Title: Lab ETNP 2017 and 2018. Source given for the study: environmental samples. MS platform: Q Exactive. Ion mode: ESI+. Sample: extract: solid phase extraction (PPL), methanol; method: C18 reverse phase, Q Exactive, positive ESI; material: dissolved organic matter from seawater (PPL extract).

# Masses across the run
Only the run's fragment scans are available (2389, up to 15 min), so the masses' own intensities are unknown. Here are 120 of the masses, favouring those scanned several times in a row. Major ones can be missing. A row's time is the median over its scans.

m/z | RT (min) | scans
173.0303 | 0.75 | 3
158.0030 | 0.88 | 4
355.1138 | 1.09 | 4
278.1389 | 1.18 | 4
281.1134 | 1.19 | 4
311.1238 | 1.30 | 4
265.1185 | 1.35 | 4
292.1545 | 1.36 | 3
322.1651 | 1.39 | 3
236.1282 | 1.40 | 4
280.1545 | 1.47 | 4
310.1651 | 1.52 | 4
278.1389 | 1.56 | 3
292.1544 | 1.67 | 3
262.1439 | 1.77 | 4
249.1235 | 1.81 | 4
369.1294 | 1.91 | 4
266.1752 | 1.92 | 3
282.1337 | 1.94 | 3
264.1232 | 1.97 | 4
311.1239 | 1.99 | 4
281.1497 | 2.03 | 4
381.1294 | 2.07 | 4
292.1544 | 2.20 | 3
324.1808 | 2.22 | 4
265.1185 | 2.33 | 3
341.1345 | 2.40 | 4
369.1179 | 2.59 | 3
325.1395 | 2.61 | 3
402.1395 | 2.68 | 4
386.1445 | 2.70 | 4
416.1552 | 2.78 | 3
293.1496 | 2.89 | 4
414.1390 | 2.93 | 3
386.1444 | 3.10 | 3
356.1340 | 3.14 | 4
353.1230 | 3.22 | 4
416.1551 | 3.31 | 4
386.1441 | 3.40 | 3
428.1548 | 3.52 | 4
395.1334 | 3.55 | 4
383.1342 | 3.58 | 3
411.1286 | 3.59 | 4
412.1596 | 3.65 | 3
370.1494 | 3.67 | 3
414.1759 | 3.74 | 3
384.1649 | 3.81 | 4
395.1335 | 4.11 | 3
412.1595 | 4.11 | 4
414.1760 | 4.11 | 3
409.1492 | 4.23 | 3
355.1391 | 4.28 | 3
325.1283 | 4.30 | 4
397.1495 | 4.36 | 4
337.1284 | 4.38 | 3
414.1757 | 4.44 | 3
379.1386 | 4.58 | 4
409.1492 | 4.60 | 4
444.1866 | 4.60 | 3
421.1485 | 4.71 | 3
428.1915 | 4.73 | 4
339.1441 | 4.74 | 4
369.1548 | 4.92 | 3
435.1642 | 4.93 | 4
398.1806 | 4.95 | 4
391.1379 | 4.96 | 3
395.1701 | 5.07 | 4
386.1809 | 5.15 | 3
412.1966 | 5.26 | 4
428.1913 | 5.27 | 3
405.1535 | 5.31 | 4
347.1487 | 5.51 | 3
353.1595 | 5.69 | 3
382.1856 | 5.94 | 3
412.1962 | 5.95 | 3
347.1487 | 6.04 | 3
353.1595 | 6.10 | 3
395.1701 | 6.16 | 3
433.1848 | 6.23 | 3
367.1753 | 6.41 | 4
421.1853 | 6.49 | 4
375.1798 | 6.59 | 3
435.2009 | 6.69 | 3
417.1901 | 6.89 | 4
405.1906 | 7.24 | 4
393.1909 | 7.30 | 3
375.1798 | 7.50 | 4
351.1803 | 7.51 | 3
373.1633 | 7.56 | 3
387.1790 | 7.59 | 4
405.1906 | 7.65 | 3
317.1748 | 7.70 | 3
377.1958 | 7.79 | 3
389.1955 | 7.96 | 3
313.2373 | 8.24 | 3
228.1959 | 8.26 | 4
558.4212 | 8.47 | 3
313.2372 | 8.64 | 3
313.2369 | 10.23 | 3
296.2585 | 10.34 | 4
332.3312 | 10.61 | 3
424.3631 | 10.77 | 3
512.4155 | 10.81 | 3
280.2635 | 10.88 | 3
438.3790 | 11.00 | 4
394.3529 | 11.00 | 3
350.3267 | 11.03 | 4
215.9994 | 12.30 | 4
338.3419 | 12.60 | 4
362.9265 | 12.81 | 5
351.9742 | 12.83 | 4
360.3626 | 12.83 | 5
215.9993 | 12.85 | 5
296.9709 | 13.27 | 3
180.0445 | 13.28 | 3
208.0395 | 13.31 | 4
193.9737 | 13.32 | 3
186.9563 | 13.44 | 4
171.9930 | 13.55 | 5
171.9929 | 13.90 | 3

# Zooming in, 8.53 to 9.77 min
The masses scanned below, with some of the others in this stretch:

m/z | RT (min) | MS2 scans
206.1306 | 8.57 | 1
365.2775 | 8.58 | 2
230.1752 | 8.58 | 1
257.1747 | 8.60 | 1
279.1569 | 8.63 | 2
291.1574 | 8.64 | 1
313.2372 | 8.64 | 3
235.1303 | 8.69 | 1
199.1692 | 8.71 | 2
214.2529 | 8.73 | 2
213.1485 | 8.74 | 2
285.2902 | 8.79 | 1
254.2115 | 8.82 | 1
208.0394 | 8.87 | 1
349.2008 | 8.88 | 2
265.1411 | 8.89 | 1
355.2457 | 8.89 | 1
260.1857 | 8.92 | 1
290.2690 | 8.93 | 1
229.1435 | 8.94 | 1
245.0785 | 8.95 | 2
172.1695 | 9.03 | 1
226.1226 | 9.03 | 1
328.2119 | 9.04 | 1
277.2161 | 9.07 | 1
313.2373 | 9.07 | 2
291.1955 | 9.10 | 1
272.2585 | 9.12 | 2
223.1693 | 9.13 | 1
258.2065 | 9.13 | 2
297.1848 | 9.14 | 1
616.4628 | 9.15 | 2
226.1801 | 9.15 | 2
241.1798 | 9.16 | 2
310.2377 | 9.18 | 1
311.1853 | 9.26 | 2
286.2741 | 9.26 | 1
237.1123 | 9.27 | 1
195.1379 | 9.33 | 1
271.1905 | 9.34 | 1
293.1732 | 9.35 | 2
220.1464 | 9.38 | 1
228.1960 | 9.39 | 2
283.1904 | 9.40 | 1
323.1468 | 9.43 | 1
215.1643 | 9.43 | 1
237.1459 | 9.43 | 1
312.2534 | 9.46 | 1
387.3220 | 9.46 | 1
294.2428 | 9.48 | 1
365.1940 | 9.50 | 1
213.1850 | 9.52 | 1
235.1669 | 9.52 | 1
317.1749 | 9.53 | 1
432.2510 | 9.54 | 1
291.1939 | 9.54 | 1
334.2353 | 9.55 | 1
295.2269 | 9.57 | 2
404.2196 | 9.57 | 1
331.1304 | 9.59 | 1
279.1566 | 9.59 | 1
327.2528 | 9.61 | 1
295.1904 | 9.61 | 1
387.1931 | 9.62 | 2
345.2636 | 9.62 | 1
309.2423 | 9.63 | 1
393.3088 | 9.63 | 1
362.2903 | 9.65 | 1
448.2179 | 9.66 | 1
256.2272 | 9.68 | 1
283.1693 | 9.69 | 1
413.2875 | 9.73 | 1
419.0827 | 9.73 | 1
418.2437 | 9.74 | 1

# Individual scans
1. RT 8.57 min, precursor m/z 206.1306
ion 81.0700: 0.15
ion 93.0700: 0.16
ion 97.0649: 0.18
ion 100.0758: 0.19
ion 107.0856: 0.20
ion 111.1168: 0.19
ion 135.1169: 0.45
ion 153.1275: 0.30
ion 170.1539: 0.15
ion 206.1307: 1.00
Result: Precursor loses HCl to 170.1539. Best ion formula, uncertain: C10H21ClNO+. Estimated probability 0.80.

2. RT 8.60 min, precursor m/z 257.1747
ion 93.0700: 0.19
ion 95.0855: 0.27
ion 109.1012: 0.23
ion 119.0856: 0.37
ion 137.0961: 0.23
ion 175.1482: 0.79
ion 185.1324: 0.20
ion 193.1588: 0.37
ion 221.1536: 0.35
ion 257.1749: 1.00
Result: Precursor loses 2 H2O to 221.1536, CH2O2 + H2O to 193.1588. Tentatively the lipid FA 14:2;O2 (C14H24O4, [M+H]+). Estimated probability 0.65.

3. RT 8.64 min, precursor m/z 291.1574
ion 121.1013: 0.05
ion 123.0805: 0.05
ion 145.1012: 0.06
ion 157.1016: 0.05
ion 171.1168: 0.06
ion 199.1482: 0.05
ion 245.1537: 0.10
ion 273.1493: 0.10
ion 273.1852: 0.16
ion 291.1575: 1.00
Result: Composition C15H24NaO4+; not identified further. This ion alone may not settle the call. Estimated probability 0.91.

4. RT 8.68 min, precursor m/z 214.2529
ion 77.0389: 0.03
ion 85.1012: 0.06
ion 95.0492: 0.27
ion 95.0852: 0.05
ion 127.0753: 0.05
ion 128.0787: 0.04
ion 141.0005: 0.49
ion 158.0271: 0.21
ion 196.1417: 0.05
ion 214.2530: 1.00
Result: Best ion formula, uncertain: C14H32N+.

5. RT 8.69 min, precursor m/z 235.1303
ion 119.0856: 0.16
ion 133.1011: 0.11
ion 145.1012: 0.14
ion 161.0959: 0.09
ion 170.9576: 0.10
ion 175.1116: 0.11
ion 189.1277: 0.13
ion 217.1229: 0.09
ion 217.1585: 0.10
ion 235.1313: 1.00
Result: Best ion formula, uncertain: C12H20NaO3+. Estimated probability 0.61.

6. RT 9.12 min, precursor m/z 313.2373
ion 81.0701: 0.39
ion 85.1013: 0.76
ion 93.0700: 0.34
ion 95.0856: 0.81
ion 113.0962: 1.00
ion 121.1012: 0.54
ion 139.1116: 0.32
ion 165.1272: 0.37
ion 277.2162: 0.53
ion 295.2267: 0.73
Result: Composition C18H33O4+; not identified further. Estimated probability 0.99.

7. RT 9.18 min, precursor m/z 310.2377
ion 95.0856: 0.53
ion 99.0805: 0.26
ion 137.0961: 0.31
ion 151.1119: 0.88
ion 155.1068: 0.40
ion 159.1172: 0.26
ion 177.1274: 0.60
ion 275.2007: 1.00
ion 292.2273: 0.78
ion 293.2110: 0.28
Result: Composition C18H32NO3+; not identified further. Estimated probability 1.00.

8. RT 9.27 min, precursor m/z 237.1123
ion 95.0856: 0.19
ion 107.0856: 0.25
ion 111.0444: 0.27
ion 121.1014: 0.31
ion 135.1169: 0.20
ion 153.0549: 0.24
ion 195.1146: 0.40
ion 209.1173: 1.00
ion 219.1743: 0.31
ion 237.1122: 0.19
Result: Fragment formulas: 209.1173 C12H17O3+, 121.1014 C9H13+. Composition C13H17O4+; not identified further. Estimated probability 0.99.

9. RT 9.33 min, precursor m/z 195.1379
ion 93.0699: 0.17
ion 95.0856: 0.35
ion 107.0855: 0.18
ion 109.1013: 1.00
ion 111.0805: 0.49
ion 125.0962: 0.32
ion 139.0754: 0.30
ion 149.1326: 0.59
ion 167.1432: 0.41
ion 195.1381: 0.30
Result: Assigned product ions: 149.1326 C11H17+, 111.0805 C7H11O+, 109.1013 C8H13+. Likely formula C12H18O2 ([M+H]+, ion C12H19O2+). Estimated probability 0.87.

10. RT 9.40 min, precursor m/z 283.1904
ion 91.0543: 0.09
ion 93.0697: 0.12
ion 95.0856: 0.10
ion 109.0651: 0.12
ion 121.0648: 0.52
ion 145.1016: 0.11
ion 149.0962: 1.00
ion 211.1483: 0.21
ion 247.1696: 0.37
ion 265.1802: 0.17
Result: Composition C16H27O4+; not identified further. Estimated probability 0.99.

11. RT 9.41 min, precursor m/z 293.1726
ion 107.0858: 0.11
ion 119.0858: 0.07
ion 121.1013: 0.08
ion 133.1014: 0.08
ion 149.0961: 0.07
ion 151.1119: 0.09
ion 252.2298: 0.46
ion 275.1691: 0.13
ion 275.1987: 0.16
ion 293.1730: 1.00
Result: Likely formula C15H26O4 ([M+Na]+, ion C15H26NaO4+). This ion alone may not settle the call. Estimated probability 0.89.

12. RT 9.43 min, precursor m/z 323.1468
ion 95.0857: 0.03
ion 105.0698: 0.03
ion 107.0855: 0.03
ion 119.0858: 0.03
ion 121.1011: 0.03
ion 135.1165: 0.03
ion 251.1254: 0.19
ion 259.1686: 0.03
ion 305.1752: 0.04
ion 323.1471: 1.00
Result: Peaks explained: 251.1254 C12H20NaO4+, 95.0857 C7H11+. Best ion formula, uncertain: C15H24NaO6+. Estimated probability 0.60.

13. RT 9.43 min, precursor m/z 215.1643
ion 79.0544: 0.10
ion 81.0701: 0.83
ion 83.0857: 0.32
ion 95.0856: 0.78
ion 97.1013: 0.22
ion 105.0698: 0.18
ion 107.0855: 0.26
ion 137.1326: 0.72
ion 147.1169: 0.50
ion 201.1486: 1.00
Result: Likely formula C12H22O3 ([M+H]+, ion C12H23O3+). Estimated probability 1.00.

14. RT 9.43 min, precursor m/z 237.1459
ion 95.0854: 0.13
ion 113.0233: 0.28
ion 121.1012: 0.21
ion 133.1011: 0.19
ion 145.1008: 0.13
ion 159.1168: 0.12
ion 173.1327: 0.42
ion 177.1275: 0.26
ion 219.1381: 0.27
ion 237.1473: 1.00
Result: Elutes with scan 13, and together they fit one molecule, C12H22O3, as [M+H]+ there and [M+Na]+ here. That would make the ion C12H22NaO3+.

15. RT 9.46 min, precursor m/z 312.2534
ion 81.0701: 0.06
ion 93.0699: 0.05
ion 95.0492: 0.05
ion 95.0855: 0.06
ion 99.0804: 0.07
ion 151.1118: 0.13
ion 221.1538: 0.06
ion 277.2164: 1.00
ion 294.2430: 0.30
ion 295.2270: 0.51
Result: Peaks explained: 295.2270 C18H31O3+, 294.2430 C18H32NO2+, 277.2164 C18H29O2+. Composition C18H34NO3+; not identified further. Estimated probability 1.00.

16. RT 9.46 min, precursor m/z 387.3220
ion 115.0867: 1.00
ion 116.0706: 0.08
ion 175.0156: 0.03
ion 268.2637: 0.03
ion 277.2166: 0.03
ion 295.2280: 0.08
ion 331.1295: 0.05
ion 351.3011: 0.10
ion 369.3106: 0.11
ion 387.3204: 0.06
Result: Likely formula C21H42N2O4 ([M+H]+, ion C21H43N2O4+). Estimated probability 0.96.

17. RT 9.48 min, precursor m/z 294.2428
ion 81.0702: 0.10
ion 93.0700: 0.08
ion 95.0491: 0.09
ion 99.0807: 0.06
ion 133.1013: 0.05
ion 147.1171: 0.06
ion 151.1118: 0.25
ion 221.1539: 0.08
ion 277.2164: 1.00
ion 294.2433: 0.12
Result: Composition C18H32NO2+; not identified further. Estimated probability 0.99.

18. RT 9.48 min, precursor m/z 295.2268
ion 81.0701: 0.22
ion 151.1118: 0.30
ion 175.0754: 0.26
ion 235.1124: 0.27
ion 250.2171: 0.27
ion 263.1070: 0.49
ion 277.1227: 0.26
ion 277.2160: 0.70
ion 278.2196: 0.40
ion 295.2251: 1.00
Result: Precursor loses H2O to 277.2160. Low-mass fragments fit 151.1118 C10H15O+, 81.0701 C6H9+.

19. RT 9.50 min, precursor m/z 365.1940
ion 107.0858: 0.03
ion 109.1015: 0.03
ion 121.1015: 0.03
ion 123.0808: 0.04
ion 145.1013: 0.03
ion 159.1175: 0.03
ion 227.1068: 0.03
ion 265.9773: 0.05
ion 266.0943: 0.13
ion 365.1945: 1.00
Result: Best ion formula, uncertain: C18H30NaO6+. This ion alone may not settle the call. Estimated probability 0.86.

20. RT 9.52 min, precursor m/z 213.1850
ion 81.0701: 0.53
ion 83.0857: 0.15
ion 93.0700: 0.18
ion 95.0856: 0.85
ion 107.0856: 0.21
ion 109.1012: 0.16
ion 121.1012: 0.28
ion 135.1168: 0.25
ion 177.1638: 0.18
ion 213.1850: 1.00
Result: Likely formula C13H24O2 ([M+H]+, ion C13H25O2+). Estimated probability 0.89.

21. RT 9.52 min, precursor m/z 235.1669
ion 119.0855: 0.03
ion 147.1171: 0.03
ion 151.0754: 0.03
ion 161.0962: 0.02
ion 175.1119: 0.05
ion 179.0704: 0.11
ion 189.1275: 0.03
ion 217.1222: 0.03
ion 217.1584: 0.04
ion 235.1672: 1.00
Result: Appears at about the same time as scan 20, and together they fit one molecule, C13H24O2, as [M+H]+ there and [M+Na]+ here. So this ion is probably C13H24NaO2+.

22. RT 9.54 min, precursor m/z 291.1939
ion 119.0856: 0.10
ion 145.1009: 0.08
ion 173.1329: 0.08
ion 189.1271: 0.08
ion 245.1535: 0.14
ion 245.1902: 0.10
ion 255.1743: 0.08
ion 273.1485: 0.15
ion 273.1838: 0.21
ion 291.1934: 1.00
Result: Precursor loses H2O to 273.1838. Low-mass fragments fit 173.1329 C13H17+, 145.1009 C11H13+, 119.0856 C9H11+.

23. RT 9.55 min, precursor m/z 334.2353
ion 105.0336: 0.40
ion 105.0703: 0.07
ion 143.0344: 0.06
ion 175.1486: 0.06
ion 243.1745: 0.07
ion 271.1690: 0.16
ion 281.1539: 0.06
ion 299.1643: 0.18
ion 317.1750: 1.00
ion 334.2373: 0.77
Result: Composition C18H33NNaO3+; not identified further. This ion alone may not settle the call.

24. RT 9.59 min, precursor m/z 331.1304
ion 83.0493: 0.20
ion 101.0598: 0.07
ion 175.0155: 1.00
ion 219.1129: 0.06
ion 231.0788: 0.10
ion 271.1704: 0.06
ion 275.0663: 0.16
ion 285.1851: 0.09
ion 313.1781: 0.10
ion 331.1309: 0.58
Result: Best ion formula, uncertain: C12H24N2NaO5S+. The call may need more than this one scan. Estimated probability 0.69.

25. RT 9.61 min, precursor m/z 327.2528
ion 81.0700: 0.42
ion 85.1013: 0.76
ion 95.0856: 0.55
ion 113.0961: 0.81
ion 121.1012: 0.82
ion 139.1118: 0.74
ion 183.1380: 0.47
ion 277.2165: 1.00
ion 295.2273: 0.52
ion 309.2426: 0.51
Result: Likely formula C19H34O4 ([M+H]+, ion C19H35O4+). Estimated probability 0.95.

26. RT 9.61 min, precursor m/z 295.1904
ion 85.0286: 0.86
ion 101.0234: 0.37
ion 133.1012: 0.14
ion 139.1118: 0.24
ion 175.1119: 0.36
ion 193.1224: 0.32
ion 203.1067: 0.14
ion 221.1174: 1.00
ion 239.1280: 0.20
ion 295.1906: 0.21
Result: Fragment formulas: 221.1174 C13H17O3+, 85.0286 C4H5O2+. Likely formula C17H26O4 ([M+H]+, ion C17H27O4+). Estimated probability 0.87.

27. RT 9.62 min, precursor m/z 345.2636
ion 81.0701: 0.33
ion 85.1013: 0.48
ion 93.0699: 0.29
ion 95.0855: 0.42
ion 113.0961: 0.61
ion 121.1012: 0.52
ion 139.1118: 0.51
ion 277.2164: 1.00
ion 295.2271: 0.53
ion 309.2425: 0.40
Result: Precursor loses 2 H2O to 309.2425. Tentatively the lipid FA 18:1;O3 methyl ester (C19H36O5, [M+H]+). Estimated probability 0.54.

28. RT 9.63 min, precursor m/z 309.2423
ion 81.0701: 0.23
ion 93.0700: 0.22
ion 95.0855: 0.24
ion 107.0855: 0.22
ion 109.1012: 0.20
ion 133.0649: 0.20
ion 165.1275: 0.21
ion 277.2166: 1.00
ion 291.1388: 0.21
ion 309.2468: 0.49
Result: Appears at about the same time as scan 27, and the two masses fit one molecule, C19H36O5, as [M+H]+ there and [M+H-2H2O]+ here. The ion is then C19H33O3+.

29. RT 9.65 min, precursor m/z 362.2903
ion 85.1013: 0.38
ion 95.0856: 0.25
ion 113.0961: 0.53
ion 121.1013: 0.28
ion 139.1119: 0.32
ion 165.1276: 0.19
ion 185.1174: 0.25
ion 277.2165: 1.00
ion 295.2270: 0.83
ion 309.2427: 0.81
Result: Appears at about the same time as scan 27, and together they fit one molecule, C19H36O5, as [M+H]+ there and [M+NH4]+ here. Tentatively the lipid FA 18:1;O3 methyl ester (C19H36O5, [M+NH4]+). Estimated probability 0.56.

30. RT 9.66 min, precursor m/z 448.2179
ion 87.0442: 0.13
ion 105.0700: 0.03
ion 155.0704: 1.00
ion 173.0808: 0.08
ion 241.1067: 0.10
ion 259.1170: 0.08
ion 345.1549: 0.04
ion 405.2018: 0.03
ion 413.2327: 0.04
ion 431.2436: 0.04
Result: Likely formula C20H30O10 ([M+NH4]+, ion C20H34NO10+). Estimated probability 0.98.
Chance of each structure for C20H30O10 [M+NH4]+:
- 0.44 CC1CC(=O)OC(C)CC(=O)OC(C)CC(=O)OC(C)CC(=O)OC(C)CC(=O)O1
- 0.56 something else

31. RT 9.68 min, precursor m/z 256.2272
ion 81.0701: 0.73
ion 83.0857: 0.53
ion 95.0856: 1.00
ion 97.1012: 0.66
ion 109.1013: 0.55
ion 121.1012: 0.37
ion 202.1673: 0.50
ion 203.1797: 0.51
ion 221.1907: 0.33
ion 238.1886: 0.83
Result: Fragment formulas: 109.1013 C8H13+, 97.1012 C7H13+, 95.0856 C7H11+, 81.0701 C6H9+. Composition C15H30NO2+; not identified further. Estimated probability 0.99.

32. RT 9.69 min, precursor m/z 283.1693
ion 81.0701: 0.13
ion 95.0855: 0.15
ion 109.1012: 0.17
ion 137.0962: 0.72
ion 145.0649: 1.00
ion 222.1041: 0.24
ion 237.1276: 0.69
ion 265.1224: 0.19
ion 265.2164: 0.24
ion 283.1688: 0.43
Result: Assigned product ions: 145.0649 C10H9O+, 137.0962 C9H13O+. Composition C19H23O2+; not identified further. Estimated probability 1.00.

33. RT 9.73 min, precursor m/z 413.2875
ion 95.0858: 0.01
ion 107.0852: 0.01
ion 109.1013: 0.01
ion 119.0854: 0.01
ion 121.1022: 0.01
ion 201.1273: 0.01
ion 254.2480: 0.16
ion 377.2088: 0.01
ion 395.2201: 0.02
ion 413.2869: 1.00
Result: Low-mass fragments fit 119.0854 C9H11+, 109.1013 C8H13+, 107.0852 C8H11+, 95.0858 C7H11+.

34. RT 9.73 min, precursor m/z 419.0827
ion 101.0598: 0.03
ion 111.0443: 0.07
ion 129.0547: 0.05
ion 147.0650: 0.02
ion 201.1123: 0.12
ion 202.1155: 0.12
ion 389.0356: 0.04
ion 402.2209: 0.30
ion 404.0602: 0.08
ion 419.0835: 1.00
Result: Low-mass fragments fit 147.0650 C6H11O4+, 129.0547 C6H9O3+, 111.0443 C6H7O2+, 101.0598 C5H9O2+.

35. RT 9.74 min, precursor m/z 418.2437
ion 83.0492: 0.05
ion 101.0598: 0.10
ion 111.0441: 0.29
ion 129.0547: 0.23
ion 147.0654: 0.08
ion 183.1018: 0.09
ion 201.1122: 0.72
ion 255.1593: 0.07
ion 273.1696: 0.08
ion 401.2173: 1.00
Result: Composition C20H36NO8+; not identified further. Estimated probability 1.00.

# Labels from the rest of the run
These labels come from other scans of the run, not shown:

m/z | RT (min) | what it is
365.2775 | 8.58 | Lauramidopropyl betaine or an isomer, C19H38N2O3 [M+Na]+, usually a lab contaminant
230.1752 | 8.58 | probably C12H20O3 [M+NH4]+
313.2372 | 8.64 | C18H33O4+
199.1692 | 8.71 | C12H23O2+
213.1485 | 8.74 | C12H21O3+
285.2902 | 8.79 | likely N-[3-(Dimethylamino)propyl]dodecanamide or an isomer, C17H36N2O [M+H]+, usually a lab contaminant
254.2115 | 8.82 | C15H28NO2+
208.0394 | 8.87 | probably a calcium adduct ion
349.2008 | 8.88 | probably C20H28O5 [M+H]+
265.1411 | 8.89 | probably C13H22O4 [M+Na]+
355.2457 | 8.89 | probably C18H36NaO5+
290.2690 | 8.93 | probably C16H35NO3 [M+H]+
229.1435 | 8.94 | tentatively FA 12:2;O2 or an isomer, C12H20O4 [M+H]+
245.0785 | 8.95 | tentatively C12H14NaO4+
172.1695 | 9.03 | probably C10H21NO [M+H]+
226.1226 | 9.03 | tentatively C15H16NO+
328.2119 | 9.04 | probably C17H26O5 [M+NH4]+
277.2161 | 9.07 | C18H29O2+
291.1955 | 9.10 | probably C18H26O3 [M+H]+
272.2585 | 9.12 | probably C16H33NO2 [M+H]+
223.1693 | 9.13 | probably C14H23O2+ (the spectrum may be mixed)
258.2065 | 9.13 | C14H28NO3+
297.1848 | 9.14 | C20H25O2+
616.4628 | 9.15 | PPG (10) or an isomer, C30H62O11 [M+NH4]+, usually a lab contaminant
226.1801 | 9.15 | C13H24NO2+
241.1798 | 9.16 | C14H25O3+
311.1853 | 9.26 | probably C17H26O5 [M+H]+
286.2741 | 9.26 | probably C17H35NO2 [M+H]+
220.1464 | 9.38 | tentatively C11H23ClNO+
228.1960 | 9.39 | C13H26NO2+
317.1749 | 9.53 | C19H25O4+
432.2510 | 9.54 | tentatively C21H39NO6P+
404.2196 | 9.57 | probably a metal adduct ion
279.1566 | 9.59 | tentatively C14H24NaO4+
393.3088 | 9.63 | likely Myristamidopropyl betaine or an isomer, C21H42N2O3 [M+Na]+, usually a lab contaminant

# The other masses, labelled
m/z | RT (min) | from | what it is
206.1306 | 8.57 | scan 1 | tentatively C10H21ClNO+
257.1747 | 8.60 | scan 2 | tentatively FA 14:2;O2, C14H24O4 [M+H]+
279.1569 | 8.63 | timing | probably [M+Na]+ of the molecule that gives 257.1747 (tentatively FA 14:2;O2)
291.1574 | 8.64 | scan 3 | probably C15H24NaO4+
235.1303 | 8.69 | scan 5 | tentatively C12H20NaO3+
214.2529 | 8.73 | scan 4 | tentatively C14H32N+
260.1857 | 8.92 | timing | probably [M+NH4]+ of the molecule that gives 265.1411 (C13H22O4)
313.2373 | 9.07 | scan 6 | C18H33O4+
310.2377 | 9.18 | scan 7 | C18H32NO3+
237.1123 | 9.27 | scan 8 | C13H17O4+
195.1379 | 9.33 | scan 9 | probably C12H18O2 [M+H]+
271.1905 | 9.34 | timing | probably [M+H]+ of the molecule that gives 293.1732 (C15H26O4)
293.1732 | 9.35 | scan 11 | probably C15H26O4 [M+Na]+
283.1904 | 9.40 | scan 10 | C16H27O4+
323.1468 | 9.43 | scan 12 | tentatively C15H24NaO6+
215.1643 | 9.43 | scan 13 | probably C12H22O3 [M+H]+
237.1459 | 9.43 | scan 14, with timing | probably [M+Na]+ of the molecule that gives 215.1643 (C12H22O3)
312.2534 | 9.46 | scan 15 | C18H34NO3+
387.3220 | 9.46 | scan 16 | probably C21H42N2O4 [M+H]+
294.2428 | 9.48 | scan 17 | C18H32NO2+
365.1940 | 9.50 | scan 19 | tentatively C18H30NaO6+
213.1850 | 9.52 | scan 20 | probably C13H24O2 [M+H]+
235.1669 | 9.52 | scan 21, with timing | probably [M+Na]+ of the molecule that gives 213.1850 (C13H24O2)
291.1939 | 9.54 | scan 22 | unassigned
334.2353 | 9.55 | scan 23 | probably C18H33NNaO3+
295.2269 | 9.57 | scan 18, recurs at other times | unassigned (perhaps background, or a peak's tail)
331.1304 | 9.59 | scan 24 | tentatively C12H24N2NaO5S+
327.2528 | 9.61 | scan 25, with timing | probably [M+H-H2O]+ of the molecule that gives 345.2636 (tentatively FA 18:1;O3 methyl ester)
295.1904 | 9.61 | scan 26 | probably C17H26O4 [M+H]+
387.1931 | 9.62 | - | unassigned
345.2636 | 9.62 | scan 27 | tentatively FA 18:1;O3 methyl ester, C19H36O5 [M+H]+
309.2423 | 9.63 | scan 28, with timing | probably [M+H-2H2O]+ of the molecule that gives 345.2636 (tentatively FA 18:1;O3 methyl ester)
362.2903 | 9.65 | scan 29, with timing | probably [M+NH4]+ of the molecule that gives 345.2636 (tentatively FA 18:1;O3 methyl ester)
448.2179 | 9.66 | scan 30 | probably C20H30O10 [M+NH4]+
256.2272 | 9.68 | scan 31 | C15H30NO2+
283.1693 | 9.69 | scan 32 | C19H23O2+
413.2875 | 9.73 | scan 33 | unassigned
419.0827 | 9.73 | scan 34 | unassigned
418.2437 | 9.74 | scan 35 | C20H36NO8+

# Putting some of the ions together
- At 8.60 min, 2 masses probably come from one molecule, tentatively FA 14:2;O2 (C14H24O4): 257.1747 [M+H]+ and 279.1569 [M+Na]+.
- At 8.89 min, 2 masses probably come from one molecule, C13H22O4: 265.1411 [M+Na]+ and 260.1857 [M+NH4]+.
- At 9.35 min, 2 masses probably come from one molecule, C15H26O4: 293.1732 [M+Na]+ and 271.1905 [M+H]+.
- At 9.43 min, 2 masses probably come from one molecule, C12H22O3: 215.1643 [M+H]+ and 237.1459 [M+Na]+.
- At 9.52 min, 2 masses probably come from one molecule, C13H24O2: 213.1850 [M+H]+ and 235.1669 [M+Na]+.
- At 9.62 min, 4 masses probably come from one molecule, tentatively FA 18:1;O3 methyl ester (C19H36O5): 345.2636 [M+H]+, 362.2903 [M+NH4]+, 327.2528 [M+H-H2O]+ and 309.2423 [M+H-2H2O]+.